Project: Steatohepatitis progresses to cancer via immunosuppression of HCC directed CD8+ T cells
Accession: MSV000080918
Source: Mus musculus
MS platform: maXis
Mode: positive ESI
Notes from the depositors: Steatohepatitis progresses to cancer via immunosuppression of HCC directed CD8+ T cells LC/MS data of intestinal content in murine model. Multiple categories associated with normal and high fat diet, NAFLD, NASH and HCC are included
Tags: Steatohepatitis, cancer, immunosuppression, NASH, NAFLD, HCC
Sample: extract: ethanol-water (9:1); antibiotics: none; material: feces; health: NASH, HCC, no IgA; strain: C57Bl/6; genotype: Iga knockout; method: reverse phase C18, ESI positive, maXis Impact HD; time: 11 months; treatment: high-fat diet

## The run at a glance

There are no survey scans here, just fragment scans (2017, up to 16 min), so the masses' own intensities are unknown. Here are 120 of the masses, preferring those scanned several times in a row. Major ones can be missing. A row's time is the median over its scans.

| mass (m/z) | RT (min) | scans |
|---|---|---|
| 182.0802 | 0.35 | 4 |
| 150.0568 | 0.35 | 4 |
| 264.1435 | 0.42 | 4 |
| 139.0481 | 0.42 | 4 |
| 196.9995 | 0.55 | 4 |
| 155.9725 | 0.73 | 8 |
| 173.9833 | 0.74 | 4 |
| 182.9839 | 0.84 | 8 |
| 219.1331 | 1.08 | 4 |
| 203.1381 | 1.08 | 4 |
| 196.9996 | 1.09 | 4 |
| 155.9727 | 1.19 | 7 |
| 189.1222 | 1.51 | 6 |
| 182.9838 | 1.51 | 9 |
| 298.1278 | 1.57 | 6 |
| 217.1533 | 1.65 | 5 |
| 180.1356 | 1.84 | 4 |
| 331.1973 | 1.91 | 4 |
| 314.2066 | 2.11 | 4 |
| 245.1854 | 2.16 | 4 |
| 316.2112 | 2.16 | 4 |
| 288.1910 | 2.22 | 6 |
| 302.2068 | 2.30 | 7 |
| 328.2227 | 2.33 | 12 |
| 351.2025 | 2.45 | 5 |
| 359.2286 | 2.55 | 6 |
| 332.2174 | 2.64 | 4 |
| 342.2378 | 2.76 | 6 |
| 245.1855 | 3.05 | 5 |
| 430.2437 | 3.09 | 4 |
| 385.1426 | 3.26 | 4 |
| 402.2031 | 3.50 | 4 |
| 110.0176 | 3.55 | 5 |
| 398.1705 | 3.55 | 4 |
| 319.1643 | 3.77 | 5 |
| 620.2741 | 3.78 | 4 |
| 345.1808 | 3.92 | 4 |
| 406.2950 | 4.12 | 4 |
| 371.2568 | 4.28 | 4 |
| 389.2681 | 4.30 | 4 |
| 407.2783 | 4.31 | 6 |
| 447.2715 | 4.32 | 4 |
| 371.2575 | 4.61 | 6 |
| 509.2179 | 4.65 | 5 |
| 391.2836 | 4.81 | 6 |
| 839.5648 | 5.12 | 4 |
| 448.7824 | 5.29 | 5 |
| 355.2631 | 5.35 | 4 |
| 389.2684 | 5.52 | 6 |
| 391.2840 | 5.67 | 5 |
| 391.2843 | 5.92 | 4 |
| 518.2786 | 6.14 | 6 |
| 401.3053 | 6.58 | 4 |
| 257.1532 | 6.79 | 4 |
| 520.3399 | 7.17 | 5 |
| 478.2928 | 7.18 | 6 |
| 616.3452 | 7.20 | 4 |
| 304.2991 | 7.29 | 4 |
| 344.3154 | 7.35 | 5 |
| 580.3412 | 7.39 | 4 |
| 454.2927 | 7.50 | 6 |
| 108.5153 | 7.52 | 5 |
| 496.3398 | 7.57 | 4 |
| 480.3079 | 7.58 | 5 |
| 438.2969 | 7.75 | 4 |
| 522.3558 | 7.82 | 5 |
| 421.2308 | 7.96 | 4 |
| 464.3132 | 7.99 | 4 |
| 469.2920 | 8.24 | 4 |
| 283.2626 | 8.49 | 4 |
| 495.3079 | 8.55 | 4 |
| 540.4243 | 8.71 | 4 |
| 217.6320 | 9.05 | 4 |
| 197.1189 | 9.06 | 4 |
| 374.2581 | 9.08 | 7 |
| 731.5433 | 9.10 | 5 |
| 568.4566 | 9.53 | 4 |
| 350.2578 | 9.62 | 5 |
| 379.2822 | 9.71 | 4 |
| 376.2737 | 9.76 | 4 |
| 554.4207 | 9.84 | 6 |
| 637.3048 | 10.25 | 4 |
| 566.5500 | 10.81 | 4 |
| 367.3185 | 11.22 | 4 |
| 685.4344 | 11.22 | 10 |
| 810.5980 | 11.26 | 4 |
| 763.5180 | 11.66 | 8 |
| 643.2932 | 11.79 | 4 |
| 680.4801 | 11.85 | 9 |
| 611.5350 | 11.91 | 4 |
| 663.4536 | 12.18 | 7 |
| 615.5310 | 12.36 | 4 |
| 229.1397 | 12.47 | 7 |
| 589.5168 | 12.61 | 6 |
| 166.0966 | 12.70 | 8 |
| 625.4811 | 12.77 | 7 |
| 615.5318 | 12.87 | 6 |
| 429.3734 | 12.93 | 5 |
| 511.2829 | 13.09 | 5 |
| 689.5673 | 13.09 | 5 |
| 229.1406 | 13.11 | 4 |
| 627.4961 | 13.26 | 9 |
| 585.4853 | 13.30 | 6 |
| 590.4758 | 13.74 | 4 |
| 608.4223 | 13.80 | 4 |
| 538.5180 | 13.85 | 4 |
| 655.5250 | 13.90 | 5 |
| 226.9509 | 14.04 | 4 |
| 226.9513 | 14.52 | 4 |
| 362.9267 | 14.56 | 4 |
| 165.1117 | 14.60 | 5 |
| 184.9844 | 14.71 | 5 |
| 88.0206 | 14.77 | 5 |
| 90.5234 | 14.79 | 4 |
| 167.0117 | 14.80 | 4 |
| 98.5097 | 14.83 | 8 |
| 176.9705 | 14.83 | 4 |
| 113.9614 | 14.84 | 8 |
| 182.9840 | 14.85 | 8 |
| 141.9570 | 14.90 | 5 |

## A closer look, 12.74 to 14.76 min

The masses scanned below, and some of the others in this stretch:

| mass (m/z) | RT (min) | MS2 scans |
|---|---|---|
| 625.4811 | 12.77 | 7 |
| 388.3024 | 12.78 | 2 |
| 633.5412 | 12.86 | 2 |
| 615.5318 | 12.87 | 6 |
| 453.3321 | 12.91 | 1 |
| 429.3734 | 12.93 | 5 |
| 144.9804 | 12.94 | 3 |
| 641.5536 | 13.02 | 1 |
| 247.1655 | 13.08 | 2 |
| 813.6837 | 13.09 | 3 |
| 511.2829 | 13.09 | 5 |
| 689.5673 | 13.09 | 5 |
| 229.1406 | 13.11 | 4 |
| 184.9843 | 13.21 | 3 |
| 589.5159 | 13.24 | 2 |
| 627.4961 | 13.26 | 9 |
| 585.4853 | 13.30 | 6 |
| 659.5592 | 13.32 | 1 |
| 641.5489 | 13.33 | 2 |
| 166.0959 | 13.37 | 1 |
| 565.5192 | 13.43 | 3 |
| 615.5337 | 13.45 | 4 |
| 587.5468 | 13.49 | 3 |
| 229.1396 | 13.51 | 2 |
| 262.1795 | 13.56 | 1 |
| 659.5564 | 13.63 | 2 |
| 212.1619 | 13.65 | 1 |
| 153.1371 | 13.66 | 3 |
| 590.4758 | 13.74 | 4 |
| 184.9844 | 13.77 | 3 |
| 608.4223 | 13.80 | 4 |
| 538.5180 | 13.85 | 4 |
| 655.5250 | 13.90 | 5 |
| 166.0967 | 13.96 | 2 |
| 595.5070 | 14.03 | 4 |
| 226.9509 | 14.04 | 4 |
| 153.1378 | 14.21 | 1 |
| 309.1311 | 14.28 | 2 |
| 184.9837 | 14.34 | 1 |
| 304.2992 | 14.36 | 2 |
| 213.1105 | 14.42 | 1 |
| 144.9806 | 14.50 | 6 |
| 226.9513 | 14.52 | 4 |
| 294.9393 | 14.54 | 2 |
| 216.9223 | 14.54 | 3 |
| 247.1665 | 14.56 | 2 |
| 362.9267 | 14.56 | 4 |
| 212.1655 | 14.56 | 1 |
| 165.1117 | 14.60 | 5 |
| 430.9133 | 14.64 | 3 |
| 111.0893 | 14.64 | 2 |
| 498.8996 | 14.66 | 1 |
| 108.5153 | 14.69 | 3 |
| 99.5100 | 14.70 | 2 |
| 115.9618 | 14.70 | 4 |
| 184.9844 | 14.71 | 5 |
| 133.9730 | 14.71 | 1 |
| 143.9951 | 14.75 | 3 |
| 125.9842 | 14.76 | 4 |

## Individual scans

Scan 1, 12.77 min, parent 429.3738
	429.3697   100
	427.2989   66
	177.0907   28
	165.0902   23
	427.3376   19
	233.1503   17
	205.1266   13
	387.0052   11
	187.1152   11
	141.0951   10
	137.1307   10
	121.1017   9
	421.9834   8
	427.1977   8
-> Composition C29H49O2+; not identified further. This scan alone may not settle the call.

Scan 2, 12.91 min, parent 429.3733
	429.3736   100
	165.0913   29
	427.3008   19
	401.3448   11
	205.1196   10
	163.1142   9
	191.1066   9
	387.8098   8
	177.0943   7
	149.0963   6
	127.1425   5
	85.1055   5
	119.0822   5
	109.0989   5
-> Ion formula probably C29H49O2+.

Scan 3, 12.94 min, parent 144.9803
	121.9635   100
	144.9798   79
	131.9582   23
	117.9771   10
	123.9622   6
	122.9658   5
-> Reads as inorganic or metal-containing ion.

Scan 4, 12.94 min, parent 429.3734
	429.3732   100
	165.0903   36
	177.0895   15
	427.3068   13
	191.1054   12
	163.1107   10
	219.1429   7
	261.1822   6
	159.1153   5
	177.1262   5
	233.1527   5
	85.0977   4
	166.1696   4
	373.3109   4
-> Composition C29H49O2+; not identified further. This scan alone may not settle the call.
Fragment ions:
429.3732 C29H49O2+ (precursor)
373.3109 C25H41O2+
233.1527 C15H21O2+
191.1054 C12H15O2+
177.1262 C12H17O+
165.0903 C10H13O2+
163.1107 C11H15O+

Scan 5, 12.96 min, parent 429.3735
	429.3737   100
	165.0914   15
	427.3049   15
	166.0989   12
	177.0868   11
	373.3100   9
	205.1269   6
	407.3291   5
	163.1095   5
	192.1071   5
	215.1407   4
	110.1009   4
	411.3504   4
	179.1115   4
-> Ion formula probably C29H49O2+.

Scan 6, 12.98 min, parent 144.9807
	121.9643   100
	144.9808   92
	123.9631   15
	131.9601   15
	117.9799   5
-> Reads as inorganic or metal-containing ion.

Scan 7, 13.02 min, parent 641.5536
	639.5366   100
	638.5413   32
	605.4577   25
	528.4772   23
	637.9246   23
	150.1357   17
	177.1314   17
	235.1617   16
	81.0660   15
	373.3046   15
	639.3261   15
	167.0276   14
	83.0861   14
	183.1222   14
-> Low-mass fragments fit 83.0861 C6H11+.

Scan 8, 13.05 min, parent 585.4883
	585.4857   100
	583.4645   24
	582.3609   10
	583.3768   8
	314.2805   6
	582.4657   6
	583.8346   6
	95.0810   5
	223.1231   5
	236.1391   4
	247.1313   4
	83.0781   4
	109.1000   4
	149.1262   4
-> Ion formula probably C38H65O4+. This scan alone may not settle the call.

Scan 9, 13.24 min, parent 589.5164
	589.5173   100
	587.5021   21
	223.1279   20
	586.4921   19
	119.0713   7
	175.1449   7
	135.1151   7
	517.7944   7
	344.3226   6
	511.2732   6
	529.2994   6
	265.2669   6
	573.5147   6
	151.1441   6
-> Ion formula probably C38H69O4+.

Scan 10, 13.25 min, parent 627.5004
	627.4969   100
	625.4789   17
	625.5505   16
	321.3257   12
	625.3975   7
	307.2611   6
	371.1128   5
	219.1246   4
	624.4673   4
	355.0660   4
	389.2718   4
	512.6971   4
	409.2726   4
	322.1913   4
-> Ion formula probably C40H67O5+. This scan alone may not settle the call.

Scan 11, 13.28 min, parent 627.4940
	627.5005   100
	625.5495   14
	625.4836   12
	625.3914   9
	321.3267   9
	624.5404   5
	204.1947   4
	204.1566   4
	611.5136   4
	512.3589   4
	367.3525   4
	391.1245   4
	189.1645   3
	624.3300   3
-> Ion formula probably C40H67O5+. This scan alone may not settle the call.

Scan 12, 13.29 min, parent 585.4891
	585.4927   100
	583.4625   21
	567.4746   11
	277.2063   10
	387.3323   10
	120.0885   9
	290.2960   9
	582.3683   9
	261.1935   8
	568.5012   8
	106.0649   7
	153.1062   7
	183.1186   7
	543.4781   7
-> Neutral losses: C2H2O to 543.4781. Low-mass fragments fit 106.0649 C7H8N+.

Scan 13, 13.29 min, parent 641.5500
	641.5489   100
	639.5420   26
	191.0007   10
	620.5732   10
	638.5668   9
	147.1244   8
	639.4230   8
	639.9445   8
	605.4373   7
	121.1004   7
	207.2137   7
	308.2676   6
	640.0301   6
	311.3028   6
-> Ion formula probably C42H73O4+. Another ion of the same compound would help confirm this.

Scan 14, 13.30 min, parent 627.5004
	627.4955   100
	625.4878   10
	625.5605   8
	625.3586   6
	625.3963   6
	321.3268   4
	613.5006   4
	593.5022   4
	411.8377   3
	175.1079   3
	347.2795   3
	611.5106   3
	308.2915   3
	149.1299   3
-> Ion formula probably C40H67O5+. This scan alone may not settle the call.

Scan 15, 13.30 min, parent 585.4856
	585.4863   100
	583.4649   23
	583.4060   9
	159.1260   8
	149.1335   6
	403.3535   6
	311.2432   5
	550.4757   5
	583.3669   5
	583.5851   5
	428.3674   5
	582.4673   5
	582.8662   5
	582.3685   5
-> Ion formula probably C38H65O4+. This scan alone may not settle the call.

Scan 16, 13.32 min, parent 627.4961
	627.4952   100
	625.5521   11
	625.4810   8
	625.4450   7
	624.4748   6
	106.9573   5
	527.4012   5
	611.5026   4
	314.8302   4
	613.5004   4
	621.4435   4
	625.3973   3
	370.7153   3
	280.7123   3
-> Ion formula probably C40H67O5+. This scan alone may not settle the call.

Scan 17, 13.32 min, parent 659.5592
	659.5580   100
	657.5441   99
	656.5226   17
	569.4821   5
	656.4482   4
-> Ion formula probably C42H75O5+.

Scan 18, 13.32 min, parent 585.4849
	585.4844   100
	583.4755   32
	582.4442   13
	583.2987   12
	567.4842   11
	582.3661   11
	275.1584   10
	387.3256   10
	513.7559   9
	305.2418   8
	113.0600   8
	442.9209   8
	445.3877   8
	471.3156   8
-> Ion formula probably C38H65O4+.

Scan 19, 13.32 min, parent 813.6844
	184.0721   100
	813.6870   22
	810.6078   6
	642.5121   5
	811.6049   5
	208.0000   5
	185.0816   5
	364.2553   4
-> Probably SM 42:2;O2, C47H93N2O6P, as [M+H]+.
Fragment ions:
813.6870 C47H94N2O6P+ (precursor)
208.0000 C5H7NO6P+
184.0721 C5H15NO4P+

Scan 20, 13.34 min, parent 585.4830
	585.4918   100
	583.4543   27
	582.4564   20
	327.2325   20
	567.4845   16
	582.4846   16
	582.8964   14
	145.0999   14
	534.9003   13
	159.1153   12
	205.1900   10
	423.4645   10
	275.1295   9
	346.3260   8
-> Ion formula probably C38H65O4+. This scan alone may not settle the call.

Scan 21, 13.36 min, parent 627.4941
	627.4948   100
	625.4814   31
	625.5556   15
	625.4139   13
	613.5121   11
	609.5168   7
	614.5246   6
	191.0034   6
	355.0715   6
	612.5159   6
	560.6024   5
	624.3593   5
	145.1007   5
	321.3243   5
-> Ion formula probably C40H67O5+. This scan alone may not settle the call.

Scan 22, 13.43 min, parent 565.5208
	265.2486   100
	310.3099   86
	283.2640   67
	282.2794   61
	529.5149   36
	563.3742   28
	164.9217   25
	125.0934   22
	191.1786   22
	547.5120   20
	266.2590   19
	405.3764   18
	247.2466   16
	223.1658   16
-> Composition C36H69O4+; not identified further. This scan alone may not settle the call. Much of the strong signal is not assigned to this ion.

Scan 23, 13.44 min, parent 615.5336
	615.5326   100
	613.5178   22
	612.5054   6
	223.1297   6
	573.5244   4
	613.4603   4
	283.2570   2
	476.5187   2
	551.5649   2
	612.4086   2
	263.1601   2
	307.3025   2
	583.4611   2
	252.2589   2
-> Ion formula probably C40H71O4+.

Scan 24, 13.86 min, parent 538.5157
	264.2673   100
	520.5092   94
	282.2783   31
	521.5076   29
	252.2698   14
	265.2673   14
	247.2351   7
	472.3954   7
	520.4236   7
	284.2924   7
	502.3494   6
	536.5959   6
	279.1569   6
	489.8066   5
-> [M+H]+ of Cer 18:1;O2/16:0, C34H67NO3 (rule-based lipid annotation).
Fragment ions:
520.5092 C34H66NO2+
282.2783 C18H36NO+
264.2673 C18H34N+
252.2698 C17H34N+

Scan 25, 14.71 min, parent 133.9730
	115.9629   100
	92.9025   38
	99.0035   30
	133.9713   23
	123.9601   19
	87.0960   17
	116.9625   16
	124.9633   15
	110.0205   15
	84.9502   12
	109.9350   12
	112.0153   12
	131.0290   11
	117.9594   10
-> C3H4NOS2+; most likely C3H3NOS2 as [M+H]+. No structure assigned.

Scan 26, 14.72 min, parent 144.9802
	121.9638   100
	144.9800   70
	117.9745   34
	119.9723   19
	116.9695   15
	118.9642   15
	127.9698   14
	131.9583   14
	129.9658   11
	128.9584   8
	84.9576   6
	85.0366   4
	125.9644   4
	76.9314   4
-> Reads as inorganic or metal-containing ion.

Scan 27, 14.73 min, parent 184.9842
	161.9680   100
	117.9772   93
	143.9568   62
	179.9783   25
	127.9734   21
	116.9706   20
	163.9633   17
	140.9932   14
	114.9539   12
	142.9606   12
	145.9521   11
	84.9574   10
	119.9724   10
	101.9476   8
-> Reads as inorganic or metal-containing ion.

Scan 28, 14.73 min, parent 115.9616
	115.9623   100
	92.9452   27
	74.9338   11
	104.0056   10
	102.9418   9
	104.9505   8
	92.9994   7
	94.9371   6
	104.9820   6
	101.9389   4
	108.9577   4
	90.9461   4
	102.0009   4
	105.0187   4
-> Reads as inorganic or metal-containing ion. This scan alone may not settle the call.

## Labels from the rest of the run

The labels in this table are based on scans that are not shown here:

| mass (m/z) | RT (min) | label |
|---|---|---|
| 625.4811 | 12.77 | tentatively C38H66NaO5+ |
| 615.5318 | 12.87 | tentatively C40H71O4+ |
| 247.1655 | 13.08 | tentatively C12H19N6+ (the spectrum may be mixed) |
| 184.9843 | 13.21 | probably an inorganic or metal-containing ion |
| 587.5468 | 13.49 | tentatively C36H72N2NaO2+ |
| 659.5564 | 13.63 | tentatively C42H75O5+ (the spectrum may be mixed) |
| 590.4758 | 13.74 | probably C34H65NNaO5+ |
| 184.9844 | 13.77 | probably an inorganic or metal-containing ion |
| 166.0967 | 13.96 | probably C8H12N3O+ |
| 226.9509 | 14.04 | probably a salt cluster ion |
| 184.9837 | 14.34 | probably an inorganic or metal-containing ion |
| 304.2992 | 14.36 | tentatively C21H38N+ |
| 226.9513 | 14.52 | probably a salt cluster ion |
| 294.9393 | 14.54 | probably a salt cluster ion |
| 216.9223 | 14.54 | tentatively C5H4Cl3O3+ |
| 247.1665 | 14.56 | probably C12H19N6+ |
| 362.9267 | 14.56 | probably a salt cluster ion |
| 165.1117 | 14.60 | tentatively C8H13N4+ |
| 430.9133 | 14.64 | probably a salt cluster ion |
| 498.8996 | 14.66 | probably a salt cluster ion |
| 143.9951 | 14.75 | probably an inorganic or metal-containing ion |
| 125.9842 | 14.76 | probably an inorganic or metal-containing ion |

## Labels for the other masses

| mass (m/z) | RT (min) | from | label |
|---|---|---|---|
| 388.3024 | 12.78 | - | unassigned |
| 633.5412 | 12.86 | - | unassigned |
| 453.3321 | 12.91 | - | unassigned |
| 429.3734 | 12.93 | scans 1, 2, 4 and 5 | probably C29H49O2+ |
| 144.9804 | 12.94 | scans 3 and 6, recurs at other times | probably an inorganic or metal-containing ion (perhaps background, or a peak's tail) |
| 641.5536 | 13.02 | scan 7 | unassigned |
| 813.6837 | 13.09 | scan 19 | likely SM 42:2;O2, C47H93N2O6P [M+H]+ |
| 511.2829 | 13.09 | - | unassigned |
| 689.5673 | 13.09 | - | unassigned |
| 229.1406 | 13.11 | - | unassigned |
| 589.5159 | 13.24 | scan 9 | tentatively C38H69O4+ |
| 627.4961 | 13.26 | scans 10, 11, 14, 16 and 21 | tentatively C40H67O5+ |
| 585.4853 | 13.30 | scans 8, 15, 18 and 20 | tentatively C38H65O4+ |
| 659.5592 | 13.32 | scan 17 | tentatively C42H75O5+ |
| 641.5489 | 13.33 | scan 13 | tentatively C42H73O4+ |
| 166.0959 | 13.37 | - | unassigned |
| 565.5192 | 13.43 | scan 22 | probably C36H69O4+ (the spectrum may be mixed) |
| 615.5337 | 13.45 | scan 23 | tentatively C40H71O4+ |
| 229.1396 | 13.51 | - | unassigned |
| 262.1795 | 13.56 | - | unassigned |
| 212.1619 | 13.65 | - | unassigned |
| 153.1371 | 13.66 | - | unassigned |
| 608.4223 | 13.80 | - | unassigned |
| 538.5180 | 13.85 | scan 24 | Cer 18:1;O2/16:0, C34H67NO3 [M+H]+ |
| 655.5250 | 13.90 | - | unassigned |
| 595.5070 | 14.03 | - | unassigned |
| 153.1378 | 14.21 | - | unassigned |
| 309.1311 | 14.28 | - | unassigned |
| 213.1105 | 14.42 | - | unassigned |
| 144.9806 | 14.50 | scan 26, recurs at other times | probably an inorganic or metal-containing ion (perhaps background, or a peak's tail) |
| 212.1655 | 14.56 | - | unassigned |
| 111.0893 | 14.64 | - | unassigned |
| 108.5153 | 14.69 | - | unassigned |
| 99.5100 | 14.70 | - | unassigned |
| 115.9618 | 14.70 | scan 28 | probably an inorganic or metal-containing ion |
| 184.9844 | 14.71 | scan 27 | probably an inorganic or metal-containing ion |
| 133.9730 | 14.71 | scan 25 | probably C3H3NOS2 [M+H]+ |